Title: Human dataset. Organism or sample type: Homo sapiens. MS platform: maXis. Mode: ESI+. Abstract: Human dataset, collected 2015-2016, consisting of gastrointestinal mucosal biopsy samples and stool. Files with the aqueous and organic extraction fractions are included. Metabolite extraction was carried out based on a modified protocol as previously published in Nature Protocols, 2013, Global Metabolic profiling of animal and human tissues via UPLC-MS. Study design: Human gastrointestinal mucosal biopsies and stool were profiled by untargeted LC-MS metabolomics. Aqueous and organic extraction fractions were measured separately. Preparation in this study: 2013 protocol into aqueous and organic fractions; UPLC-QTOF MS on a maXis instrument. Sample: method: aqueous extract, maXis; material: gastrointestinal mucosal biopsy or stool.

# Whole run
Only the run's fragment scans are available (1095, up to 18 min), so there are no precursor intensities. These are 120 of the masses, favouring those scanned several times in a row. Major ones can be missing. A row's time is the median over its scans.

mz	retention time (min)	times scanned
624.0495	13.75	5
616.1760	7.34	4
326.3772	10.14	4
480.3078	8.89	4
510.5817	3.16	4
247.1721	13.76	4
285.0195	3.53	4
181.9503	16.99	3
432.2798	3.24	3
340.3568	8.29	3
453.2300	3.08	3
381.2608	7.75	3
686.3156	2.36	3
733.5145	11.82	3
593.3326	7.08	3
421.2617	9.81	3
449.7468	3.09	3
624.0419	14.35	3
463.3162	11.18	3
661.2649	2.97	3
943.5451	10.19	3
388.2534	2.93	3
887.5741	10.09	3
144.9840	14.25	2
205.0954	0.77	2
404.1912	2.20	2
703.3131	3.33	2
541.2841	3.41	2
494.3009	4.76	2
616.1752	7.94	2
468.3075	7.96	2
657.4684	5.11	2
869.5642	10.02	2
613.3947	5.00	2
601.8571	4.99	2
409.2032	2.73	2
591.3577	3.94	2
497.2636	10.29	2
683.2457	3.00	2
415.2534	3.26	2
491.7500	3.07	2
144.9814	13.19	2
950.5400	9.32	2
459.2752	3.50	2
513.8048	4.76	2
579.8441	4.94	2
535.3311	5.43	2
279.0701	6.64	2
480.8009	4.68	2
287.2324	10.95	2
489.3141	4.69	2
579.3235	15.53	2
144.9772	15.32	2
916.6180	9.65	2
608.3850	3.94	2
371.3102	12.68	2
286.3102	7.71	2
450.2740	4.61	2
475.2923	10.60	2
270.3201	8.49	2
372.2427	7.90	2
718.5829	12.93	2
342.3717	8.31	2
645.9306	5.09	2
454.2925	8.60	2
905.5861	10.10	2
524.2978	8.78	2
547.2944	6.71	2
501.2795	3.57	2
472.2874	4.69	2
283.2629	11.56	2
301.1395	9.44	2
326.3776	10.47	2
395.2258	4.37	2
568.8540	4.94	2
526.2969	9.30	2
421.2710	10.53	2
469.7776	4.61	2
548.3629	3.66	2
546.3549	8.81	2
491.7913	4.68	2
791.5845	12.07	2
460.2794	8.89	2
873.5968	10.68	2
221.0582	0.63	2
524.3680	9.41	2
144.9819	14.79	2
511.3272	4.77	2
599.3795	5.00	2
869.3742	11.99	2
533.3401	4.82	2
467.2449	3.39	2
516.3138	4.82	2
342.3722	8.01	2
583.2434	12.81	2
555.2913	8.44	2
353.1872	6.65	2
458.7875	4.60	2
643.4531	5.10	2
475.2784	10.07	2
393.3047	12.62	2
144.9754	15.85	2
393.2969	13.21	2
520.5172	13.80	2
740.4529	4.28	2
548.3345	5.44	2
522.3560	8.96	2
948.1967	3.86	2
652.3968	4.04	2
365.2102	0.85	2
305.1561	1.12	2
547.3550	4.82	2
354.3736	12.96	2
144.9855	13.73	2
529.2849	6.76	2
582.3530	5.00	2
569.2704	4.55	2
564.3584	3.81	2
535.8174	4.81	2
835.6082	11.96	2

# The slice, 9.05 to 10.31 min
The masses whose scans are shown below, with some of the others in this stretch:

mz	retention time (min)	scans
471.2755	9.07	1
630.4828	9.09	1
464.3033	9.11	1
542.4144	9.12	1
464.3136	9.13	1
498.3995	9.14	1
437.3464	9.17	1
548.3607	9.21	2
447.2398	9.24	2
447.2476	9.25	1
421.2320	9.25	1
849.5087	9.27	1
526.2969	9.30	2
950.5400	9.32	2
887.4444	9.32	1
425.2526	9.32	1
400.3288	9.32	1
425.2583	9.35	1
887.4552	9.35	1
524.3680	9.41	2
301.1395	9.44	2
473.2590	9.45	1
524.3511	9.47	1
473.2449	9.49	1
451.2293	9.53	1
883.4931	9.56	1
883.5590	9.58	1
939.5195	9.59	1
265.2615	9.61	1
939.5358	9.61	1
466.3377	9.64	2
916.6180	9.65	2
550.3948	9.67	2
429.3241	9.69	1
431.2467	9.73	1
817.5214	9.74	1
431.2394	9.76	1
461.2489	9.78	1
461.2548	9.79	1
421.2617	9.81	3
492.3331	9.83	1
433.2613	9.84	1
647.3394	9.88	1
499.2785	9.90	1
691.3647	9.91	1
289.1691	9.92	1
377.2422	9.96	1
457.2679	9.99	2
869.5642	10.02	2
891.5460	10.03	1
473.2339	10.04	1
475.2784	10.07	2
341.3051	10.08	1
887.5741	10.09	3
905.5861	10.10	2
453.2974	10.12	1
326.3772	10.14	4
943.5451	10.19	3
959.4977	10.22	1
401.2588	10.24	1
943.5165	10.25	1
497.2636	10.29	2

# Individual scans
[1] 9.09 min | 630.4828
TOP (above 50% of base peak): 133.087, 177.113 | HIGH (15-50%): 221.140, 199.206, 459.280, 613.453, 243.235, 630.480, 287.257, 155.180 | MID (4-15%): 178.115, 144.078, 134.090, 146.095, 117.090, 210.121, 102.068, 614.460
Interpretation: Best ion formula, uncertain: C31H68NO11+. This scan alone may not settle the call. Estimated probability 0.72.
Fragment ions:
- 117.090 C6H13O2+
- 133.087 C6H13O3+
- 155.180 C11H23+
- 199.206 C13H27O+
- 287.257 C17H35O3+
- 459.280 C20H43O11+
- 613.453 C31H65O11+
- 630.480 C31H68NO11+ precursor

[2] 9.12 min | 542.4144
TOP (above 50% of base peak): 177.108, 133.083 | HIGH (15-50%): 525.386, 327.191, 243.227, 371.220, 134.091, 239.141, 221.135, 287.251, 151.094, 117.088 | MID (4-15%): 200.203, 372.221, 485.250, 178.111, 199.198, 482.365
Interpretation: Precursor loses NH3 to 525.386.

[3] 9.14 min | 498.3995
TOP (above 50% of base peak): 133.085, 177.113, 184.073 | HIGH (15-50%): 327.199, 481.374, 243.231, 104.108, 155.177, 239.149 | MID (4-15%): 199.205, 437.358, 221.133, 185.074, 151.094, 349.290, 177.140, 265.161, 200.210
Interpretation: Precursor loses NH3 to 481.374. Small ions: 104.108 C5H14NO+.

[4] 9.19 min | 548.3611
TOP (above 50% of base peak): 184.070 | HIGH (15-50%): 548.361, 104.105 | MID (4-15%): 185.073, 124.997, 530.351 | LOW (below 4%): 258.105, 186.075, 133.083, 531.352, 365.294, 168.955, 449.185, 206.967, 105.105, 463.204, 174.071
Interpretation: Best ion formula, uncertain: C26H54NNaO7P+. What was isolated is the M+2 isotope of that ion. Estimated probability 0.68.

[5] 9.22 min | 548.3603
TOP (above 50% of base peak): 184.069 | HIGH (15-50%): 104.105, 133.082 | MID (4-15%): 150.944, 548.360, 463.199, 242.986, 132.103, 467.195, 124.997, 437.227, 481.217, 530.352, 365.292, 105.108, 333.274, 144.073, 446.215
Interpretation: Best ion formula, uncertain: C26H54NNaO7P+. What was isolated is the M+2 isotope of that ion. Estimated probability 0.63.

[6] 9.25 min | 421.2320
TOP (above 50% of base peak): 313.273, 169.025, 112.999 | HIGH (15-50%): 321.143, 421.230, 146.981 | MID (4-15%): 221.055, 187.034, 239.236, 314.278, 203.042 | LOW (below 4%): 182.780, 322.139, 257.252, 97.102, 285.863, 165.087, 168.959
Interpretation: Best ion formula, uncertain: C18H39NaO7P+. Estimated probability 0.89. Class: Organic phosphoric acids and derivatives.
Fragment ions:
- 146.981 C2H5NaO4P+
- 239.236 C16H31O+
- 321.143 C12H27NaO6P+
- 421.230 C18H39NaO7P+ precursor

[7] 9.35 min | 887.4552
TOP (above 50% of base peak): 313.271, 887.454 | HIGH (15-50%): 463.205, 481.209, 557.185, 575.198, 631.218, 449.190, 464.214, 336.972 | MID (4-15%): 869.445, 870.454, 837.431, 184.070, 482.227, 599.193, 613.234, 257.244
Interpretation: Precursor loses H2O to 869.445.

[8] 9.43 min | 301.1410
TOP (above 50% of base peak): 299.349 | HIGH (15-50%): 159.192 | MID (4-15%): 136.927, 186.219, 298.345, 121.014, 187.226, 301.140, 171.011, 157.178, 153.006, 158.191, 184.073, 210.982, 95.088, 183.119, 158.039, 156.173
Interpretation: Best ion formula, uncertain: C13H21N2O6+. This spectrum alone may not be enough to confirm it. Much of the strong signal is not assigned to this ion.

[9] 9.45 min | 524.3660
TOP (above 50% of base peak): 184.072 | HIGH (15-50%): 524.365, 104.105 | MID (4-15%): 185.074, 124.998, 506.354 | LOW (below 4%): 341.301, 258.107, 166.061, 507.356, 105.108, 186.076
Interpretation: The ion is C26H55NO7P+. Estimated probability 1.00. Class: Glycerophospholipids.
Fragment ions:
- 104.105 C5H14NO+
- 184.072 C5H15NO4P+
- 524.365 C26H55NO7P+ precursor

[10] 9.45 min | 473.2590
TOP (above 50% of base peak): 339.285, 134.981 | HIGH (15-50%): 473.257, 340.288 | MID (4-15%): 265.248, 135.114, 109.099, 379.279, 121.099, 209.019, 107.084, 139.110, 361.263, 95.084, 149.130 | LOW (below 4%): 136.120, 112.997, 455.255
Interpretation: Ion C22H43NaO7P+, likely [M+Na]+ of C22H43O7P; structure open. Estimated probability 0.91.
Fragment ions:
- 134.981 CH5NaO4P+
- 265.248 C16H34NaO+
- 339.285 C19H40NaO3+
- 379.279 C21H40NaO4+
- 473.257 C22H43NaO7P+ precursor

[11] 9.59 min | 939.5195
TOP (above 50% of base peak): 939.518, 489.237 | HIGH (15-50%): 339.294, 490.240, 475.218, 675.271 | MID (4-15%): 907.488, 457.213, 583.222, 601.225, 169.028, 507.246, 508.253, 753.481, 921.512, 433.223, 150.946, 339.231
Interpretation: Precursor loses H2O to 921.512, CH4O to 907.488.

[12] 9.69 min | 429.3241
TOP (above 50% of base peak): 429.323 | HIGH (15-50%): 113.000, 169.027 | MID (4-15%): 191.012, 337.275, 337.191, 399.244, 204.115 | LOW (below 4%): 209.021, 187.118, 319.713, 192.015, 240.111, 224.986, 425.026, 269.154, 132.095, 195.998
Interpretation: No confident match or formula.

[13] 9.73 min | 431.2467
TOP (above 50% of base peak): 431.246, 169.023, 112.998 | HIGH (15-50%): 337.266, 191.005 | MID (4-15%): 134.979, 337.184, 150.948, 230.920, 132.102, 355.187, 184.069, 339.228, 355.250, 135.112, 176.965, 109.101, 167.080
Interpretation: Small ions: 169.023 C6H5N2O4+, 109.101 C8H13+.

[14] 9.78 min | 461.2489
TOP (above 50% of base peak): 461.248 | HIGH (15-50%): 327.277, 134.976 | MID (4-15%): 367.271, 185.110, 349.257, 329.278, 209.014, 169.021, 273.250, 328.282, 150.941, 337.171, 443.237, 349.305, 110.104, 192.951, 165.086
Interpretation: Candidate ion formulas, none certain: C22H41N2O4S2+, score 0.23. Precursor loses H2O to 443.237.

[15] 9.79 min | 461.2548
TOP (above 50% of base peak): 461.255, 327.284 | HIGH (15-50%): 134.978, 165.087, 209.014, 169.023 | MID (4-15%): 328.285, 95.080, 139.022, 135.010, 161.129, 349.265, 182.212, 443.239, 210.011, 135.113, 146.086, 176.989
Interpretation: Small ions: 169.023 C6H5N2O4+.

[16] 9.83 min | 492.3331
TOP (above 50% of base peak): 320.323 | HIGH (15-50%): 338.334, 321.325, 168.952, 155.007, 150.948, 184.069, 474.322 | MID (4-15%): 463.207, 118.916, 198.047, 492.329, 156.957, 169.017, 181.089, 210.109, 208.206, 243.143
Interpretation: Precursor loses H2O to 474.322.

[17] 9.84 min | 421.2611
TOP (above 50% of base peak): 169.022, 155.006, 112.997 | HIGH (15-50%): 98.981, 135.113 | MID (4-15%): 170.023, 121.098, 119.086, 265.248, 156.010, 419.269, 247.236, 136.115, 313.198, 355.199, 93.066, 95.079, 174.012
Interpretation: Small ions: 119.086 C9H11+.

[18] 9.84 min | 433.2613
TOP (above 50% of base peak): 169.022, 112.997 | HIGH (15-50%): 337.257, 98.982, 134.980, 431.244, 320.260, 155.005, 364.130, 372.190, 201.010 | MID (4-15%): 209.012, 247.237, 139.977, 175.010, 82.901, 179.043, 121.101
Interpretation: Small ions: 121.101 C9H13+.

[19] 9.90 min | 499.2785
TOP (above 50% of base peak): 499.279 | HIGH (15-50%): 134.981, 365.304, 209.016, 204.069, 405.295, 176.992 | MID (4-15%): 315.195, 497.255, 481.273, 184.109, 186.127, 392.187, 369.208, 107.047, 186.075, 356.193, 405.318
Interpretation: No annotation.

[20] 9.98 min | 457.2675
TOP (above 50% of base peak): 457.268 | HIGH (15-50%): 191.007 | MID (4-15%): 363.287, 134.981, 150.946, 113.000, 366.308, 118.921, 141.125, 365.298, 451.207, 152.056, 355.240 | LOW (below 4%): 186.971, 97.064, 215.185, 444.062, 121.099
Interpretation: The ion is C22H43NaO6P+. Another ion of the same compound would help confirm this. Estimated probability 0.91.
Fragment ions:
- 97.064 C6H9O+
- 134.981 CH5NaO4P+
- 191.007 C4H9NaO5P+
- 355.240 C20H36O3P+
- 363.287 C21H40NaO3+
- 365.298 C21H42NaO3+
- 457.268 C22H43NaO6P+ precursor

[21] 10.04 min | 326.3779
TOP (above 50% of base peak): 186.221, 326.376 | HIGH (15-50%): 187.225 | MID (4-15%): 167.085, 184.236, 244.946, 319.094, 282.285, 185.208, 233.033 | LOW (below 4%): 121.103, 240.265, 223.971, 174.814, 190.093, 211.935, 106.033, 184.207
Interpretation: Ion C22H48N+, likely [M]+ of C22H48N; structure open. Estimated probability 0.89. Class: Organonitrogen compounds.
Fragment ions:
- 186.221 C12H28N+
- 326.376 C22H48N+ precursor

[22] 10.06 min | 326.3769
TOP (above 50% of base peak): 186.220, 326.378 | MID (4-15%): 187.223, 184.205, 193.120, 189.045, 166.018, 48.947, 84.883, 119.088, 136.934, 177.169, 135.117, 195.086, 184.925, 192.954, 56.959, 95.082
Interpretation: Tentatively Didecyl-dimethylammonium, CCCCCCCCCC[N+](C)(C)CCCCCCCCCC or a related isomer (C22H48N, [M]+). Estimated probability 0.58. Class: Organonitrogen compounds.
Fragment ions:
- 184.205 C12H26N+
- 186.220 C12H28N+
- 326.378 C22H48N+ precursor

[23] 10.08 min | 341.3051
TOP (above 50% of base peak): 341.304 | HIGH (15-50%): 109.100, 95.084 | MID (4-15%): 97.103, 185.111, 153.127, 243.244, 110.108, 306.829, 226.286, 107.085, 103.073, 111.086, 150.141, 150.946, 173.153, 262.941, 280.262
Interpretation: Best ion formula, uncertain: C21H41O3+. Possibly formed in the source.

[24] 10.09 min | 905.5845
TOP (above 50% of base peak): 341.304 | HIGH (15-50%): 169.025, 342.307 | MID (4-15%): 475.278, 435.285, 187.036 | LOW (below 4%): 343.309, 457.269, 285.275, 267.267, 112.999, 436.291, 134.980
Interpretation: The ion is C44H91O14P2+. Estimated probability 0.92.
Fragment ions:
- 169.025 C4H10O5P+
- 187.036 C4H12O6P+
- 341.304 C21H41O3+

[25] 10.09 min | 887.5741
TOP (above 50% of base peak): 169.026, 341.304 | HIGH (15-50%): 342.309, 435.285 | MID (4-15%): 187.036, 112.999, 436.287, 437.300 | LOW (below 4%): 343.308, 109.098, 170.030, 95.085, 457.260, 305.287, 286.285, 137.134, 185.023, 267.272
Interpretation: Best ion formula, uncertain: C44H89O13P2+. Another ion of the same compound would help confirm this. Estimated probability 0.83.
Fragment ions:
- 112.999 CH6O4P+
- 169.026 C4H10O5P+
- 187.036 C4H12O6P+
- 341.304 C21H41O3+

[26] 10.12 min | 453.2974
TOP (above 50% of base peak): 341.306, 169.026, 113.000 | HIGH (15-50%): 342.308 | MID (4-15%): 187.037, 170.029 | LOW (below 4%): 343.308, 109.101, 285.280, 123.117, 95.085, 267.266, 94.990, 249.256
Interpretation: Ion C22H46O7P+, likely [M+H]+ of C22H45O7P; structure open. Estimated probability 0.99. Class: Glycerophospholipids.
Fragment ions:
- 113.000 CH6O4P+
- 169.026 C4H10O5P+
- 187.037 C4H12O6P+
- 341.306 C21H41O3+
Chance of each structure for C22H45O7P [M+H]+:
- CCCCCCCCCCCCCCCCCC(=O)OCC(O)COP(=O)(O)OC: 0.53
- CCCCCCCCCCCCCCCCCC(=O)OC(CO)COP(=O)(O)OC (in silico): 0.03
- other: 0.44

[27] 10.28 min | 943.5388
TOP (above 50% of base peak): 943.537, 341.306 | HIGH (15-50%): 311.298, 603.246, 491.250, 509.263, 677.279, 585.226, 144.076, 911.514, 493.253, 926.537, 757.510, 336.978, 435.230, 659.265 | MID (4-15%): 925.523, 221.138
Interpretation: Elutes with scan 26, and together they fit one molecule, C22H45O7P, as [M+H]+ there and [2M+K]+ here. Without that clue: Precursor loses H2O to 925.523, CH4O to 911.514.

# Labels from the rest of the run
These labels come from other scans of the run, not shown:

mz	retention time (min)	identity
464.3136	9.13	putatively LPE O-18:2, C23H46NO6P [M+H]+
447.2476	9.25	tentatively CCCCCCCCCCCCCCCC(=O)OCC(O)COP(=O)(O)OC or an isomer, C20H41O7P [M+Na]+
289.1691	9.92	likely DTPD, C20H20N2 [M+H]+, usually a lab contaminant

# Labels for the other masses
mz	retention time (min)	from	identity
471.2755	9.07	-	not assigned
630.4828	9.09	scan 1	tentatively C31H68NO11+
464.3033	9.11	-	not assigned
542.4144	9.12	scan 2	not assigned
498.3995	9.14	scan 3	not assigned
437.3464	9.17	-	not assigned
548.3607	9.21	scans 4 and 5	perhaps an isotope peak of C26H54NNaO7P+
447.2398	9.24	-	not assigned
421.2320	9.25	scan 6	tentatively C18H39NaO7P+
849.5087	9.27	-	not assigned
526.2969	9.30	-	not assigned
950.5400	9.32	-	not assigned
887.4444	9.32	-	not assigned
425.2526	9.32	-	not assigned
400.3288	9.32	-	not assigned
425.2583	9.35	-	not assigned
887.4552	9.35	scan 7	not assigned
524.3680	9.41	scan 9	C26H55NO7P+
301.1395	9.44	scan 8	tentatively C13H21N2O6+ (the spectrum may be mixed)
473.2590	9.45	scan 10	probably C22H43O7P [M+Na]+
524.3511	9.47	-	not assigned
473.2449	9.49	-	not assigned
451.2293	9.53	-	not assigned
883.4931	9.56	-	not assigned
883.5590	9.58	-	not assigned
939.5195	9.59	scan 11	not assigned
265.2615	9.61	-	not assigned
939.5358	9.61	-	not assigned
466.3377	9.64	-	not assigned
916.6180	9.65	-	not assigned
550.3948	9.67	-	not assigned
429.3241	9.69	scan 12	not assigned
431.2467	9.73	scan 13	not assigned
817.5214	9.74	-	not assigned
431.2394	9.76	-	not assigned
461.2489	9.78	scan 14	not assigned
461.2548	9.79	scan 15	not assigned
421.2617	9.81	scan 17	not assigned
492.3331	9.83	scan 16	not assigned
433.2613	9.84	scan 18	not assigned
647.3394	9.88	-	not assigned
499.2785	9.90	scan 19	not assigned
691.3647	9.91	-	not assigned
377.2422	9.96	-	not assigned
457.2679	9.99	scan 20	probably C22H43NaO6P+
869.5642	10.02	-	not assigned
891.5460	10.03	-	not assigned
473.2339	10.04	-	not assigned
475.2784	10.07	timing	probably [M+Na]+ of the molecule that gives 453.2974 (C22H45O7P)
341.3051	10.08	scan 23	tentatively C21H41O3+
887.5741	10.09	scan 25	tentatively C44H89O13P2+
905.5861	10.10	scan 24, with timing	probably [2M+H]+ of the molecule that gives 453.2974 (C22H45O7P)
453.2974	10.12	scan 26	probably C22H45O7P [M+H]+
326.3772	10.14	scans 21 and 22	tentatively Didecyl-dimethylammonium or an isomer, C22H48N [M]+, usually a lab contaminant
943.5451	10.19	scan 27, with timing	probably [2M+K]+ of the molecule that gives 453.2974 (C22H45O7P)
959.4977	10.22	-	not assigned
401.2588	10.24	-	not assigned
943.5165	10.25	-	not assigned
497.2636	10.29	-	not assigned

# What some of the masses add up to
- At 10.12 min, 4 masses probably come from one molecule, C22H45O7P: 453.2974 [M+H]+, 475.2784 [M+Na]+, 905.5861 [2M+H]+ and 943.5451 [2M+K]+.